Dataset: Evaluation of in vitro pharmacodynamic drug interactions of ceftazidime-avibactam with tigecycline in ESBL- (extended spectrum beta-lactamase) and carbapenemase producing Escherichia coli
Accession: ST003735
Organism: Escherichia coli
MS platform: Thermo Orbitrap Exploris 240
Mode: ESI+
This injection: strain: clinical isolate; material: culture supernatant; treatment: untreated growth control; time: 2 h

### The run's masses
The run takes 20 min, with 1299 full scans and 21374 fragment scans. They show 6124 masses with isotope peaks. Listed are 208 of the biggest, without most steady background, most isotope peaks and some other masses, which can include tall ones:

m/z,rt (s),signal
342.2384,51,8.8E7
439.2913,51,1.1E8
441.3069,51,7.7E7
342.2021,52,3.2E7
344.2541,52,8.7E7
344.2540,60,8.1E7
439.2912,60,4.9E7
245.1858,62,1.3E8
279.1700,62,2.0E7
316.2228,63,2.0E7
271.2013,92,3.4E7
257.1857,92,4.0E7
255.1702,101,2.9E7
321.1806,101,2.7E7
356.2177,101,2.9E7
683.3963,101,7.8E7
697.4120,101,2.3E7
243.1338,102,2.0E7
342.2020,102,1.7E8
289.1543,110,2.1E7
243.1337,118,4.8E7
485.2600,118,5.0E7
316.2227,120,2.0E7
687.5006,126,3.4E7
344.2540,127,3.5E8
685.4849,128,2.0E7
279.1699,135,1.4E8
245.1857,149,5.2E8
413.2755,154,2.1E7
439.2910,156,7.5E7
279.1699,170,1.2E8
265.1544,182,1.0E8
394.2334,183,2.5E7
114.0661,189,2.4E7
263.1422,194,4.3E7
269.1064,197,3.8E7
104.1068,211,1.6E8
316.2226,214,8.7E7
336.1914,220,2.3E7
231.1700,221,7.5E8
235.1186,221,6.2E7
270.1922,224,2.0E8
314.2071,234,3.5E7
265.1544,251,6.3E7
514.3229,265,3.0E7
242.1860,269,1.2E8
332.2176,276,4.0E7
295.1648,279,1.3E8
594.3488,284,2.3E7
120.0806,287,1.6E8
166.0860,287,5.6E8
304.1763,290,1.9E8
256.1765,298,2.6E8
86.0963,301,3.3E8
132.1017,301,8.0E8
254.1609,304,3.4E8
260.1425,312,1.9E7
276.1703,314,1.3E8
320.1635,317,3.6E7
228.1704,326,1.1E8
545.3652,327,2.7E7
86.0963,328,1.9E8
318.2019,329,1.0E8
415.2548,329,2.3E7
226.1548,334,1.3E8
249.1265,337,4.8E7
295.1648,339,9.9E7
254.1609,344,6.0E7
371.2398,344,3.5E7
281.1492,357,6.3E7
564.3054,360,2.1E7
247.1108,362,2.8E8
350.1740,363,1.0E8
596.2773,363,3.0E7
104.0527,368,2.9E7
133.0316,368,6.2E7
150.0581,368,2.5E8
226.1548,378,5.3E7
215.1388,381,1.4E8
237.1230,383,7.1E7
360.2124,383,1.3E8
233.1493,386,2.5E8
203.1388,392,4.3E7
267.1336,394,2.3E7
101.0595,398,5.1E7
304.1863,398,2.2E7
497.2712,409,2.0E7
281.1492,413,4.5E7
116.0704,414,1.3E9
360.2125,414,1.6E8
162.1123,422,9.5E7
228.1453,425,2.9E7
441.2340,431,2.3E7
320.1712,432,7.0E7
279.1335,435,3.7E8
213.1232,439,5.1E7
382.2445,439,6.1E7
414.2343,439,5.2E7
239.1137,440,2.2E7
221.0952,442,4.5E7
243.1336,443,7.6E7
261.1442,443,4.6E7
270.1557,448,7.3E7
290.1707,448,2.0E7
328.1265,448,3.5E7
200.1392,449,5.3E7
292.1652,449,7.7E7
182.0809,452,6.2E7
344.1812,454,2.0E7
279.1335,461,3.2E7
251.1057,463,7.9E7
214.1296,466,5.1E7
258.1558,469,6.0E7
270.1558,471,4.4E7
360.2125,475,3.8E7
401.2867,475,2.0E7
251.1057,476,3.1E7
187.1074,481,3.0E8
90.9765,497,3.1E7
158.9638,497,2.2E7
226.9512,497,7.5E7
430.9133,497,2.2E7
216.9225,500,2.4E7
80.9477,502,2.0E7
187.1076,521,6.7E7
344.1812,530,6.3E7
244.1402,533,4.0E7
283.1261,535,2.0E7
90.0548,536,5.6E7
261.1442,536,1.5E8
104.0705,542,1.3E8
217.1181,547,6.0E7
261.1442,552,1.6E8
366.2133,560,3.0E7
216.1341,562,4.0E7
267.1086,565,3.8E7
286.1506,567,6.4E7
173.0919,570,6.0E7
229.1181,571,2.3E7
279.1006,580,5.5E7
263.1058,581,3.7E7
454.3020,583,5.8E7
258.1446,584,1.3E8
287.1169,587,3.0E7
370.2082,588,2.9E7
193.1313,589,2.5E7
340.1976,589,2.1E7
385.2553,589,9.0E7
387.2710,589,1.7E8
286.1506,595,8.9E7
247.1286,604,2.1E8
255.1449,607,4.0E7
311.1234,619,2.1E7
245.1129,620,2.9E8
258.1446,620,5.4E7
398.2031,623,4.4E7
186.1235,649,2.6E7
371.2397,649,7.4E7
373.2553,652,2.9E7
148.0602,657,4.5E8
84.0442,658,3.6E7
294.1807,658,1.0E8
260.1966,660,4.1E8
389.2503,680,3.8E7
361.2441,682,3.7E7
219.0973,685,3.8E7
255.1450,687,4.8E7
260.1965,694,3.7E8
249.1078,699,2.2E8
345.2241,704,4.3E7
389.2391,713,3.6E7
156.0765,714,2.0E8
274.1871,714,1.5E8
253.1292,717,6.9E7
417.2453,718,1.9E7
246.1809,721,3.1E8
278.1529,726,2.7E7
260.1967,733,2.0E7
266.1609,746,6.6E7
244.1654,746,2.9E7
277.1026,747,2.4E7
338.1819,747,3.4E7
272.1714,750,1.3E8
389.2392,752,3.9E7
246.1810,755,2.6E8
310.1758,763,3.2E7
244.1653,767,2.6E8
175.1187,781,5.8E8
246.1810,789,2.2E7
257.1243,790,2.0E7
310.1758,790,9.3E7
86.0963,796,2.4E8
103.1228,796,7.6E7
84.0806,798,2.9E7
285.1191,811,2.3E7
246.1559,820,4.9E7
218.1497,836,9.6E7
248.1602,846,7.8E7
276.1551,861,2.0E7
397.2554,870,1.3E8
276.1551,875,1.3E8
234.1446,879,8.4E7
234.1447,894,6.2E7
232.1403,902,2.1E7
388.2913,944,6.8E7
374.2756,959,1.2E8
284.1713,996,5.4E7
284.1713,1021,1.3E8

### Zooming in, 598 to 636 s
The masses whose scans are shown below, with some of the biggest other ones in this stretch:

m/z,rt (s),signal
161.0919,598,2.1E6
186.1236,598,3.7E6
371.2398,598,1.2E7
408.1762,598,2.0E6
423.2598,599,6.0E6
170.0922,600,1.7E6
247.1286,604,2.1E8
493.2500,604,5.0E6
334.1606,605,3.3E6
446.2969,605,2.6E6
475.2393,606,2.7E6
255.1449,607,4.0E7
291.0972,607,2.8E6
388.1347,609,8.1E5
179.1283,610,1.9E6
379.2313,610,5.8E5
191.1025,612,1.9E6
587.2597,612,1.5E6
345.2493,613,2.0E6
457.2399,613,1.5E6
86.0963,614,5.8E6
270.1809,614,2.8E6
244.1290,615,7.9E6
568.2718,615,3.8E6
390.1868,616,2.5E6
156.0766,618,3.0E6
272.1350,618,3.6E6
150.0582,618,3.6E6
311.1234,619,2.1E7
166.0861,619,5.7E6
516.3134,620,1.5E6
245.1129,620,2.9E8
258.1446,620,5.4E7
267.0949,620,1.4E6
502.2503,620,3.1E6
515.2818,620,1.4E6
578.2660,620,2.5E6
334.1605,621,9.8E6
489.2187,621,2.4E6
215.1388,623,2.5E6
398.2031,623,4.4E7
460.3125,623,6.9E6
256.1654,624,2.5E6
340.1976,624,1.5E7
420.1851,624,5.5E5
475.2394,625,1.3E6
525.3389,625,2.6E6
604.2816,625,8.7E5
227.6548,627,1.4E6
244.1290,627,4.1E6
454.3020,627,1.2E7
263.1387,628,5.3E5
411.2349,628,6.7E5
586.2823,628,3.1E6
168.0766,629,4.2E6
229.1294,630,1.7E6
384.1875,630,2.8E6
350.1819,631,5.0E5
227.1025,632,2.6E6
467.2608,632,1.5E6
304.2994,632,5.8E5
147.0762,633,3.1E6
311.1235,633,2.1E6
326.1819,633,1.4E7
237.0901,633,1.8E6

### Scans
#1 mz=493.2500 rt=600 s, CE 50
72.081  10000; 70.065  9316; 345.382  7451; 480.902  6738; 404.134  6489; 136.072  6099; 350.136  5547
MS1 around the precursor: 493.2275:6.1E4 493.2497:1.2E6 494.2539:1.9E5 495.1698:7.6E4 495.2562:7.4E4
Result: C20H37N4O10+; most likely C10H18N2O5 as [2M+H]+. No structure assigned. Another ion of the same compound would help confirm this.
Assigned peaks:
  350.136 C18H22O7+•
  136.072 C3H10N3O3+
  72.081 C4H10N+
  70.065 C4H8N+

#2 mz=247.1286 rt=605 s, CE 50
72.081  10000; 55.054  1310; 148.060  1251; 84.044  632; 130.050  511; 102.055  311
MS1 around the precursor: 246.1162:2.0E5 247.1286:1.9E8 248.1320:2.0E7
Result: Comes out with scan 1, and together they fit one molecule, C10H18N2O5, as [2M+H]+ there and [M+H]+ here. Level 2: Val-Glu | C10H18N2O5 | [M+H]+ | C(=O)(O)C(CCC(=O)O)NC(=O)C(N)C(C)C.
Assigned peaks:
  148.060 C5H10NO4+
  130.050 C5H8NO3+
  102.055 C4H8NO2+
  84.044 C4H6NO+
  72.081 C4H10N+ valine immonium
  55.054 C4H7+

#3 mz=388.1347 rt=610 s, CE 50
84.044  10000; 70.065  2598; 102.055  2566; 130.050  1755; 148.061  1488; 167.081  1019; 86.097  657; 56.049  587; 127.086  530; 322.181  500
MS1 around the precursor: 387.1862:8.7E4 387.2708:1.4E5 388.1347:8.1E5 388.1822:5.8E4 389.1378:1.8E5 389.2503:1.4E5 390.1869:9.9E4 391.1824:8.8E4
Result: Tentative composition C15H22N3O9+.
Assigned peaks:
  167.081 C8H11N2O2+
  148.061 C5H10NO4+
  130.050 C5H8NO3+
  127.086 C6H11N2O+
  102.055 C4H8NO2+
  86.097 C5H12N+
  84.044 C4H6NO+
  70.065 C4H8N+
  56.049 C3H6N+

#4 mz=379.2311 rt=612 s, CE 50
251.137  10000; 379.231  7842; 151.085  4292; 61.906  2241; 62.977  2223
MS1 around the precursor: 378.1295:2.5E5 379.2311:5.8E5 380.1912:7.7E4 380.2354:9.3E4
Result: C17H32N4NaO4+; most likely C17H32N4O4 as [M+Na]+. No structure assigned. Another ion of the same compound would help confirm this.
Assigned peaks:
  379.231 C17H32N4NaO4+ (precursor)
  251.137 C11H20N2NaO3+
  151.085 C6H12N2NaO+

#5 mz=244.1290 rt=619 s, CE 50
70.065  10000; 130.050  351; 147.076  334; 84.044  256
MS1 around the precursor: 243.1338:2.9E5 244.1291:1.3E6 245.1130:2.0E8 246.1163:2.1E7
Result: The ion is C10H18N3O4+. Likely class: Carboxylic acids and derivatives.
Assigned peaks:
  70.065 C4H8N+

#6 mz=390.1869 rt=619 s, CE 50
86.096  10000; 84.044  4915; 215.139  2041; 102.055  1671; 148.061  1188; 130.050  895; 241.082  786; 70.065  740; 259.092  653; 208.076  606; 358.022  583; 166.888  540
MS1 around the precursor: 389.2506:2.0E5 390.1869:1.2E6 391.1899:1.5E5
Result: C16H28N3O8+; most likely C16H27N3O8 as [M+H]+. No structure assigned.
Candidates for C16H27N3O8 [M+H]+, with the chance of each:
  Leu-Glu-Glu, CC(C)CC(N)C(=O)NC(CCC(=O)O)C(=O)NC(CCC(=O)O)C(=O)O, p=12%
  Ile-Glu-Glu, CCC(C)C(N)C(=O)NC(CCC(=O)O)C(=O)NC(CCC(=O)O)C(=O)O, p=10%
  other, p=78%
Assigned peaks:
  259.092 C10H15N2O6+
  241.082 C10H13N2O5+
  215.139 C10H19N2O3+
  208.076 C14H10NO+
  148.061 C5H10NO4+
  130.050 C5H8NO3+
  102.055 C4H8NO2+
  86.096 C5H12N+
  84.044 C4H6NO+
  70.065 C4H8N+

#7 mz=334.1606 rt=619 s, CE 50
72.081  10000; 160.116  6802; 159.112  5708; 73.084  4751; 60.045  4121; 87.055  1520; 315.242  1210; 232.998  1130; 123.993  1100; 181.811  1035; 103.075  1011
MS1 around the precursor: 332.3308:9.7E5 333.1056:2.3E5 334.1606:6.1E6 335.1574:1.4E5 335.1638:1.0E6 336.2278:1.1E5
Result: C13H24N3O7+; most likely C13H23N3O7 as [M+H]+. No structure assigned.
Candidates for C13H23N3O7 [M+H]+, with the chance of each:
  Ser-Val-Glu, CC(C)C(NC(=O)C(N)CO)C(=O)NC(CCC(=O)O)C(=O)O, p=48%
  Val-Ser-Glu, CC(C)C(N)C(=O)NC(CO)C(=O)NC(CCC(=O)O)C(=O)O, p=4%
  other, p=48%
Assigned peaks:
  159.112 C7H15N2O2+
  103.075 C5H11O2+
  87.055 C3H7N2O+
  72.081 C4H10N+
  60.045 C2H6NO+

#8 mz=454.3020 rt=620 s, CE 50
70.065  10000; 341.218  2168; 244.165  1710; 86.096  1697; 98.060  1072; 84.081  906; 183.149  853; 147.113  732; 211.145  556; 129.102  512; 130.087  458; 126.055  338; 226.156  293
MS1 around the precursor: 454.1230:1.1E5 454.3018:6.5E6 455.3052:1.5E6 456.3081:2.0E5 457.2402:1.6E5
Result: C22H40N5O5+; most likely C22H39N5O5 as [M+H]+. No structure assigned.
Candidates for C22H39N5O5 [M+H]+, with the chance of each:
  CCC(C)C(N)C(=O)N1CCCC1C(=O)N1CCCC1C(=O)NC(CCCCN)C(=O)O (in silico), p=20%
  other, p=80%
Assigned peaks:
  341.218 C16H29N4O4+
  244.165 C11H22N3O3+
  211.145 C11H19N2O2+
  183.149 C10H19N2O+
  147.113 C6H15N2O2+
  130.087 C6H12NO2+
  129.102 C6H13N2O+
  98.060 C5H8NO+
  86.096 C5H12N+
  84.081 C5H10N+
  70.065 C4H8N+

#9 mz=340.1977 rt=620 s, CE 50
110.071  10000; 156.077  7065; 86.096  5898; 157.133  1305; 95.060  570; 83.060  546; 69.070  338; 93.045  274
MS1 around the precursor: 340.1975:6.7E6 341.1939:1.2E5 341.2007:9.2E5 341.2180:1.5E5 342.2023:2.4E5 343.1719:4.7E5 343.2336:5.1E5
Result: C15H26N5O4+; most likely C15H25N5O4 as [M+H]+. No structure assigned.
Candidates for C15H25N5O4 [M+H]+, with the chance of each:
  CCC(C)C(NC(=O)C(C)N)C(=O)NC(Cc1cnc[nH]1)C(=O)O, p=46%
  CC(C)CC(NC(=O)C(C)N)C(=O)NC(Cc1cnc[nH]1)C(=O)O, p=5%
  other, p=49%
Assigned peaks:
  157.133 C8H17N2O+
  156.077 C6H10N3O2+
  110.071 C5H8N3+
  95.060 C5H7N2+
  86.096 C5H12N+
  83.060 C4H7N2+

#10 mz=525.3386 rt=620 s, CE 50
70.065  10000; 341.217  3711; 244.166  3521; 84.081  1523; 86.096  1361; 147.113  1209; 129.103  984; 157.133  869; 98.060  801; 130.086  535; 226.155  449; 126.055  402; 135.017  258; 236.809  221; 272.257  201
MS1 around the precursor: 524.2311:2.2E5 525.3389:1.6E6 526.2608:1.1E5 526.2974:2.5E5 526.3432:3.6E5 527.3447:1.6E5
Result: C25H45N6O6+; most likely C25H44N6O6 as [M+H]+. No structure assigned.
Candidates for C25H44N6O6 [M+H]+, with the chance of each:
  CCC(C)C(NC(=O)C(C)N)C(=O)N1CCCC1C(=O)N1CCCC1C(=O)NC(CCCCN)C(=O)O (in silico), p=15%
  CC(C)CC(NC(=O)C(C)N)C(=O)N1CCCC1C(=O)N1CCCC1C(=O)NC(CCCCN)C(=O)O (in silico), p=9%
  other, p=76%
Assigned peaks:
  341.217 C16H29N4O4+
  244.166 C11H22N3O3+
  226.155 C11H20N3O2+
  157.133 C8H17N2O+
  147.113 C6H15N2O2+
  130.086 C6H12NO2+
  129.103 C6H13N2O+
  126.055 C6H8NO2+
  98.060 C5H8NO+
  86.096 C5H12N+
  84.081 C5H10N+
  70.065 C4H8N+

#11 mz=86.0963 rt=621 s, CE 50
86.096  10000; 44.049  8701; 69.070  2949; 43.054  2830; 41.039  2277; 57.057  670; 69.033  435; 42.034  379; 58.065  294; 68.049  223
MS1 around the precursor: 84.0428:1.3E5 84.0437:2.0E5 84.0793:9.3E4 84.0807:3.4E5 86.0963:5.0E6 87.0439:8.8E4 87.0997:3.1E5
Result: The ion is C5H12N+.
Assigned peaks:
  86.096 C5H12N+ (precursor)
  69.070 C5H9+
  44.049 C2H6N+
  43.054 C3H7+
  42.034 C2H4N+
  41.039 C3H5+

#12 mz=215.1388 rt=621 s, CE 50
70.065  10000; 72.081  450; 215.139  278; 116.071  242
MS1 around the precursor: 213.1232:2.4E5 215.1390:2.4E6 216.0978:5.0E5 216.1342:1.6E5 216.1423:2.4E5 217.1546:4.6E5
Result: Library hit: H-Pro-Val-OH; C10H18N2O3; [M+H]+; CC(C)C(NC(=O)C1CCCN1)C(=O)O.
Assigned peaks:
  215.139 C10H19N2O3+ (precursor)
  116.071 C5H10NO2+
  72.081 C4H10N+ valine immonium
  70.065 C4H8N+ pyrrolinium (proline/pyrrolidine immonium)

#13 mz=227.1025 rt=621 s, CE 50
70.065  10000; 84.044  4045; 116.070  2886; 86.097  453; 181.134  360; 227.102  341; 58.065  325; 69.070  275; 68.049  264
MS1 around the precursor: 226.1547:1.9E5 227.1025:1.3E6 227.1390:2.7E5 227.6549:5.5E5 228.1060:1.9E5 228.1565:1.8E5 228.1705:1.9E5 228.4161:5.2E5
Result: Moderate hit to PyroGlu-Pro, O=C1CCC(C(=O)N2CCCC2C(=O)O)N1; C10H14N2O4 as [M+H]+. The formula is firmer than the structure.
Assigned peaks:
  227.102 C10H15N2O4+ (precursor)
  116.070 C5H10NO2+
  86.097 C5H12N+
  84.044 C4H6NO+
  70.065 C4H8N+

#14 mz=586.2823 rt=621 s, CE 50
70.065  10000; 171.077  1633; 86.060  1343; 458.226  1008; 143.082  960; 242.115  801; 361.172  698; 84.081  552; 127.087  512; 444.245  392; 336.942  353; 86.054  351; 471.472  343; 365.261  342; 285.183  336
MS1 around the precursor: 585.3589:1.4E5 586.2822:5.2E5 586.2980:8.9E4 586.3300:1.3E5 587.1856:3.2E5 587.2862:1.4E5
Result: C24H40N7O10+; most likely C24H39N7O10 as [M+H]+. No structure assigned.
Assigned peaks:
  361.172 C14H25N4O7+
  242.115 C11H12N7+
  171.077 C7H11N2O3+
  143.082 C6H11N2O2+
  127.087 C6H11N2O+
  86.060 C4H8NO+
  84.081 C5H10N+
  70.065 C4H8N+

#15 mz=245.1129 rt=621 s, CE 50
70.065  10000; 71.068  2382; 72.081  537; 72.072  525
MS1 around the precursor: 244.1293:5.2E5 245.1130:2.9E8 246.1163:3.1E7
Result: The ion is C10H17N2O5+.
Candidates for C10H16N2O5 [M+H]+, with the chance of each:
  Prolylglutamic acid, O=C(O)CCC(NC(=O)C1CCCN1)C(=O)O, p=27%
  other, p=73%
Assigned peaks:
  72.081 C4H10N+
  70.065 C4H8N+

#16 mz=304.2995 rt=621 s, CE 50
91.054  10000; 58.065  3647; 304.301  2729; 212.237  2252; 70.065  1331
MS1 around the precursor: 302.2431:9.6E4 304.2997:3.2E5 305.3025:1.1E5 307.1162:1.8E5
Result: Benzododecinium, CCCCCCCCCCCC[N+](C)(C)Cc1ccccc1 or a close isomer (C21H38N, [M]+).
Assigned peaks:
  304.301 C21H38N+ (precursor)
  212.237 C14H30N+
  91.054 C7H7+
  70.065 C4H8N+
  58.065 C3H8N+

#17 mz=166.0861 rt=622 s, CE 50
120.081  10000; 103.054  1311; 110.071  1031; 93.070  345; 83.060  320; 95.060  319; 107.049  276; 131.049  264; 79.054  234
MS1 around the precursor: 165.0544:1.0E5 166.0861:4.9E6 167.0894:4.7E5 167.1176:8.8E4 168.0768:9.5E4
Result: The ion is C9H12NO2+. May be an in-source fragment.
Assigned peaks:
  120.081 C8H10N+
  103.054 C8H7+

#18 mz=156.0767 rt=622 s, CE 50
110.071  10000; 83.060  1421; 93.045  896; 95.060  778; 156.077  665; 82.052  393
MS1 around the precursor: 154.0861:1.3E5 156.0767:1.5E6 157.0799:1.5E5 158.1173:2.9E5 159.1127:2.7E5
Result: [M+H]+ of histidine (C6H9N3O2); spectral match. OC(=O)C(N)Cc1cnc[nH]1.
Assigned peaks:
  156.077 C6H10N3O2+ (precursor)
  110.071 C5H8N3+ histidine immonium
  95.060 C5H7N2+
  93.045 C5H5N2+
  83.060 C4H7N2+

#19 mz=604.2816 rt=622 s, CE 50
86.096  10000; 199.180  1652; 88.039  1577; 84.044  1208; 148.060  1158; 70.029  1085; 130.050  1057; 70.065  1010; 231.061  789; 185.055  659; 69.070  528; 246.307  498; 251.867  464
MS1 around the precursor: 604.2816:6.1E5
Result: The ion is C25H42N5O12+.
Assigned peaks:
  231.061 C8H11N2O6+
  199.180 C11H23N2O+
  185.055 C7H9N2O4+
  148.060 C5H10NO4+
  130.050 C5H8NO3+
  88.039 C3H6NO2+
  86.096 C5H12N+
  84.044 C4H6NO+
  70.065 C4H8N+
  70.029 C3H4NO+
  69.070 C5H9+

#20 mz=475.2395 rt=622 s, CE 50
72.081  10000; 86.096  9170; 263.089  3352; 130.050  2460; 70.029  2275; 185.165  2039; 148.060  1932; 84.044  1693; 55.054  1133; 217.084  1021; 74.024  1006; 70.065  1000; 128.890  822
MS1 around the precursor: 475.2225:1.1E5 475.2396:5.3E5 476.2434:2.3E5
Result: C20H35N4O9+; most likely C20H34N4O9 as [M+H]+. No structure assigned.
Assigned peaks:
  217.084 C11H11N3O2+•
  185.165 C10H21N2O+
  148.060 C5H10NO4+
  130.050 C5H8NO3+
  86.096 C5H12N+
  84.044 C4H6NO+
  74.024 C2H4NO2+
  72.081 C4H10N+
  70.065 C4H8N+
  70.029 C3H4NO+
  55.054 C4H7+

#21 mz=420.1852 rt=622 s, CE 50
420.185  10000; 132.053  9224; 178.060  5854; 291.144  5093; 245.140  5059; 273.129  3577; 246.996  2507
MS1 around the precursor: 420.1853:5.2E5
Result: C17H27N5NaO6+; most likely C17H27N5O6 as [M+Na]+. No structure assigned.
Assigned peaks:
  420.185 C17H27N5NaO6+ (precursor)
  291.144 C14H22NNaO4+•
  245.140 C13H17N4O+
  132.053 C5H7N3Na+

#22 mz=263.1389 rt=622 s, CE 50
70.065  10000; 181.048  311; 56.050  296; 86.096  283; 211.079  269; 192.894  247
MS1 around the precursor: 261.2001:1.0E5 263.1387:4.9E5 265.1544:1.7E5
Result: The ion is C14H19N2O3+. May be an in-source fragment.
Assigned peaks:
  70.065 C4H8N+

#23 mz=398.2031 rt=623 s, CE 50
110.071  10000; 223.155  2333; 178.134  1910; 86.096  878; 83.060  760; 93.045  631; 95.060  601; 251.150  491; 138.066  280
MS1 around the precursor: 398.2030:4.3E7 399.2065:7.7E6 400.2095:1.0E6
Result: Comes out with scan 21, and the two masses fit one molecule, C17H27N5O6, as [M+Na]+ there and [M+H]+ here. Tentatively CCC(C)C(NC(=O)C(N)Cc1cnc[nH]1)C(=O)NC(CCC(=O)O)C(=O)O or a related isomer (C17H27N5O6, [M+H]+).
Candidates for C17H27N5O6 [M+H]+, with the chance of each:
  CCC(C)C(NC(=O)C(N)Cc1cnc[nH]1)C(=O)NC(CCC(=O)O)C(=O)O, p=40%
  CC(C)CC(NC(=O)C(N)Cc1cnc[nH]1)C(=O)NC(CCC(=O)O)C(=O)O, p=8%
  other, p=52%
Assigned peaks:
  251.150 C12H19N4O2+
  223.155 C11H19N4O+
  178.134 C10H16N3+
  110.071 C5H8N3+
  95.060 C5H7N2+
  93.045 C5H5N2+
  86.096 C5H12N+
  83.060 C4H7N2+

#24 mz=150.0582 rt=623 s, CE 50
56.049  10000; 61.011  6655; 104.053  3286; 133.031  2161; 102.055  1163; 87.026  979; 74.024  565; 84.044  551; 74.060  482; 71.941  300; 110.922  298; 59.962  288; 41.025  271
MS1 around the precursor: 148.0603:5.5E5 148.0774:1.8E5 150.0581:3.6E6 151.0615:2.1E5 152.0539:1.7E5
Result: C5H11NO2S, seen as [M+H]+. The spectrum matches Methionine, CSCCC(N)C(=O)O (MSI level 2).
Assigned peaks:
  133.031 C5H9O2S+
  104.053 C4H10NS+
  102.055 C4H8NO2+
  87.026 C4H7S+
  84.044 C4H6NO+
  74.060 C3H8NO+
  74.024 C2H4NO2+
  61.011 C2H5S+
  56.049 C3H6N+

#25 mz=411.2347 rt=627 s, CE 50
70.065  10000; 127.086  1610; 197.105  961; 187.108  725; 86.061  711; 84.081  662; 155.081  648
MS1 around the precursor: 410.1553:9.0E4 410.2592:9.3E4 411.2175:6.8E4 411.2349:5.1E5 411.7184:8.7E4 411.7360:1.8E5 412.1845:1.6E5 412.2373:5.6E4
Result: The ion is C18H31N6O5+. Another ion of the same compound would help confirm this.
Assigned peaks:
  187.108 C8H15N2O3+
  155.081 C7H11N2O2+
  127.086 C6H11N2O+
  86.061 C4H8NO+
  84.081 C5H10N+
  70.065 C4H8N+

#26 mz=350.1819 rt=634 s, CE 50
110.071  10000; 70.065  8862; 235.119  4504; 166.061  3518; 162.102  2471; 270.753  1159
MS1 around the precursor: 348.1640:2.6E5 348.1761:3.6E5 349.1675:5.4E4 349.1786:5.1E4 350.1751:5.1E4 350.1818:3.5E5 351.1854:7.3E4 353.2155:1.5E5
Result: C16H24N5O4+; most likely C16H23N5O4 as [M+H]+. No structure assigned.
Candidates for C16H23N5O4 [M+H]+, with the chance of each:
  O=C(NC(Cc1cnc[nH]1)C(=O)N1CCCC1C(=O)O)C1CCCN1, p=46%
  NC(Cc1cnc[nH]1)C(=O)N1CCCC1C(=O)N1CCCC1C(=O)O, p=22%
  other, p=32%
Assigned peaks:
  235.119 C11H15N4O2+
  166.061 C7H8N3O2+
  162.102 C9H12N3+
  110.071 C5H8N3+
  70.065 C4H8N+

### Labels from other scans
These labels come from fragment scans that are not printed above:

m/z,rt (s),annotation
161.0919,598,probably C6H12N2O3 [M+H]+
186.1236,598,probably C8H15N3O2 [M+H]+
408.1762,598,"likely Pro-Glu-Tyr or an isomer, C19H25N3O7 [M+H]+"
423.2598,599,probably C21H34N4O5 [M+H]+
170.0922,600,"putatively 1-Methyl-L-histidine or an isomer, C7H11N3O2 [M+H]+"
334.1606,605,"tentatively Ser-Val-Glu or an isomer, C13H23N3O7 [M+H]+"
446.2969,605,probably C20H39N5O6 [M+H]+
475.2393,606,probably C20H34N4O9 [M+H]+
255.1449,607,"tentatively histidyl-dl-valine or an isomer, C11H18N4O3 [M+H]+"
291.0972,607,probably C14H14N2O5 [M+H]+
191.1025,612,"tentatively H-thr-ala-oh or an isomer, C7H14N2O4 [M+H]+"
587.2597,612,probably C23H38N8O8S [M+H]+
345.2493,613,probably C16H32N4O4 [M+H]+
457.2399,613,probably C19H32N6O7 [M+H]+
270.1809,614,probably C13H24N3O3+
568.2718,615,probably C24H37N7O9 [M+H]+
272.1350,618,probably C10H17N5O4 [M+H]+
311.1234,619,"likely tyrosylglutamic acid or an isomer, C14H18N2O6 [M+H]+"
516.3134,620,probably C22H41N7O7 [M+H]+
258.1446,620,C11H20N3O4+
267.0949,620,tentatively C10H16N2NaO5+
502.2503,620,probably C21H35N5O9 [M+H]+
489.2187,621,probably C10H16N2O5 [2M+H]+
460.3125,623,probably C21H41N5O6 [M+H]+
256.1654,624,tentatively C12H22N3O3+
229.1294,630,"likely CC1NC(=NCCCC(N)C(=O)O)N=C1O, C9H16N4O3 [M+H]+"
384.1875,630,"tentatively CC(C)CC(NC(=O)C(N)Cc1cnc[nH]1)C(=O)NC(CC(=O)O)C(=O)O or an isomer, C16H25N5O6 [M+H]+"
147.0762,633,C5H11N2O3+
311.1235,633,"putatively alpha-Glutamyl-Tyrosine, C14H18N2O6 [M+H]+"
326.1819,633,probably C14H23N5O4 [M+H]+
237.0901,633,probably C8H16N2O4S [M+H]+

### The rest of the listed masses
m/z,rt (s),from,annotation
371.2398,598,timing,probably [2M+H]+ of the molecule that gives 186.1236 (C8H15N3O2)
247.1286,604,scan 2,"putatively Val-Glu, C10H18N2O5 [M+H]+"
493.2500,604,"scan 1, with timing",probably [2M+H]+ of the molecule that gives 247.1286 (putatively Val-Glu)
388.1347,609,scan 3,tentatively C15H22N3O9+
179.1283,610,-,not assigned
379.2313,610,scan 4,probably C17H32N4O4 [M+Na]+
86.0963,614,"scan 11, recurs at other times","C5H12N+ (perhaps background, or a peak's tail)"
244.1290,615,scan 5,C10H18N3O4+
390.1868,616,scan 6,probably C16H27N3O8 [M+H]+
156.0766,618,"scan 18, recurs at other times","putatively histidine, C6H9N3O2 [M+H]+ (perhaps background, or a peak's tail)"
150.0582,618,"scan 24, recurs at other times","putatively Methionine, C5H11NO2S [M+H]+ (perhaps background, or a peak's tail)"
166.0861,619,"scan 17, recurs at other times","C9H12NO2+ (perhaps background, or a peak's tail)"
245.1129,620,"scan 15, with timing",probably [M+H]+ of the molecule that gives 489.2187 (C10H16N2O5)
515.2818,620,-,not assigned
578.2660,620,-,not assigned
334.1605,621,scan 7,probably C13H23N3O7 [M+H]+
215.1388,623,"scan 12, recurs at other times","putatively H-Pro-Val-OH, C10H18N2O3 [M+H]+ (perhaps background, or a peak's tail)"
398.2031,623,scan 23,"tentatively CCC(C)C(NC(=O)C(N)Cc1cnc[nH]1)C(=O)NC(CCC(=O)O)C(=O)O or an isomer, C17H27N5O6 [M+H]+"
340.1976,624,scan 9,probably C15H25N5O4 [M+H]+
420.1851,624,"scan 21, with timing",probably [M+Na]+ of the molecule that gives 398.2031 (C17H27N5O6)
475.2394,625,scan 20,probably C20H34N4O9 [M+H]+
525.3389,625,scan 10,probably C25H44N6O6 [M+H]+
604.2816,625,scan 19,C25H42N5O12+
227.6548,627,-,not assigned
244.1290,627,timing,probably [M+NH4]+ of the molecule that gives 227.1025 (tentatively PyroGlu-Pro or an isomer)
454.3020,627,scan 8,probably C22H39N5O5 [M+H]+
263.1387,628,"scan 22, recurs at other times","C14H19N2O3+ (perhaps background, or a peak's tail)"
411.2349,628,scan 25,probably C18H31N6O5+
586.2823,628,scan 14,probably C24H39N7O10 [M+H]+
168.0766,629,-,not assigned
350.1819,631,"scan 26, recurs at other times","probably C16H23N5O4 [M+H]+ (perhaps background, or a peak's tail)"
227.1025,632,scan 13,"tentatively PyroGlu-Pro or an isomer, C10H14N2O4 [M+H]+"
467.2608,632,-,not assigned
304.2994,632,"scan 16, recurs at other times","Benzododecinium or an isomer, C21H38N [M]+, usually a lab contaminant (perhaps background, or a peak's tail)"

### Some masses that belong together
- At 598 s, 2 masses probably come from one molecule, C8H15N3O2: 186.1236 [M+H]+ and 371.2398 [2M+H]+.
- At 604 s, 2 masses probably come from one molecule, putatively Val-Glu (C10H18N2O5): 247.1286 [M+H]+ and 493.2500 [2M+H]+.
- At 621 s, 2 masses probably come from one molecule, C10H16N2O5: 489.2187 [2M+H]+ and 245.1129 [M+H]+.
- At 623 s, 2 masses probably come from one molecule, tentatively CCC(C)C(NC(=O)C(N)Cc1cnc[nH]1)C(=O)NC(CCC(=O)O)C(=O)O or an isomer (C17H27N5O6): 398.2031 [M+H]+ and 420.1851 [M+Na]+.
- At 632 s, 2 masses probably come from one molecule, tentatively PyroGlu-Pro or an isomer (C10H14N2O4): 227.1025 [M+H]+ and 244.1290 [M+NH4]+.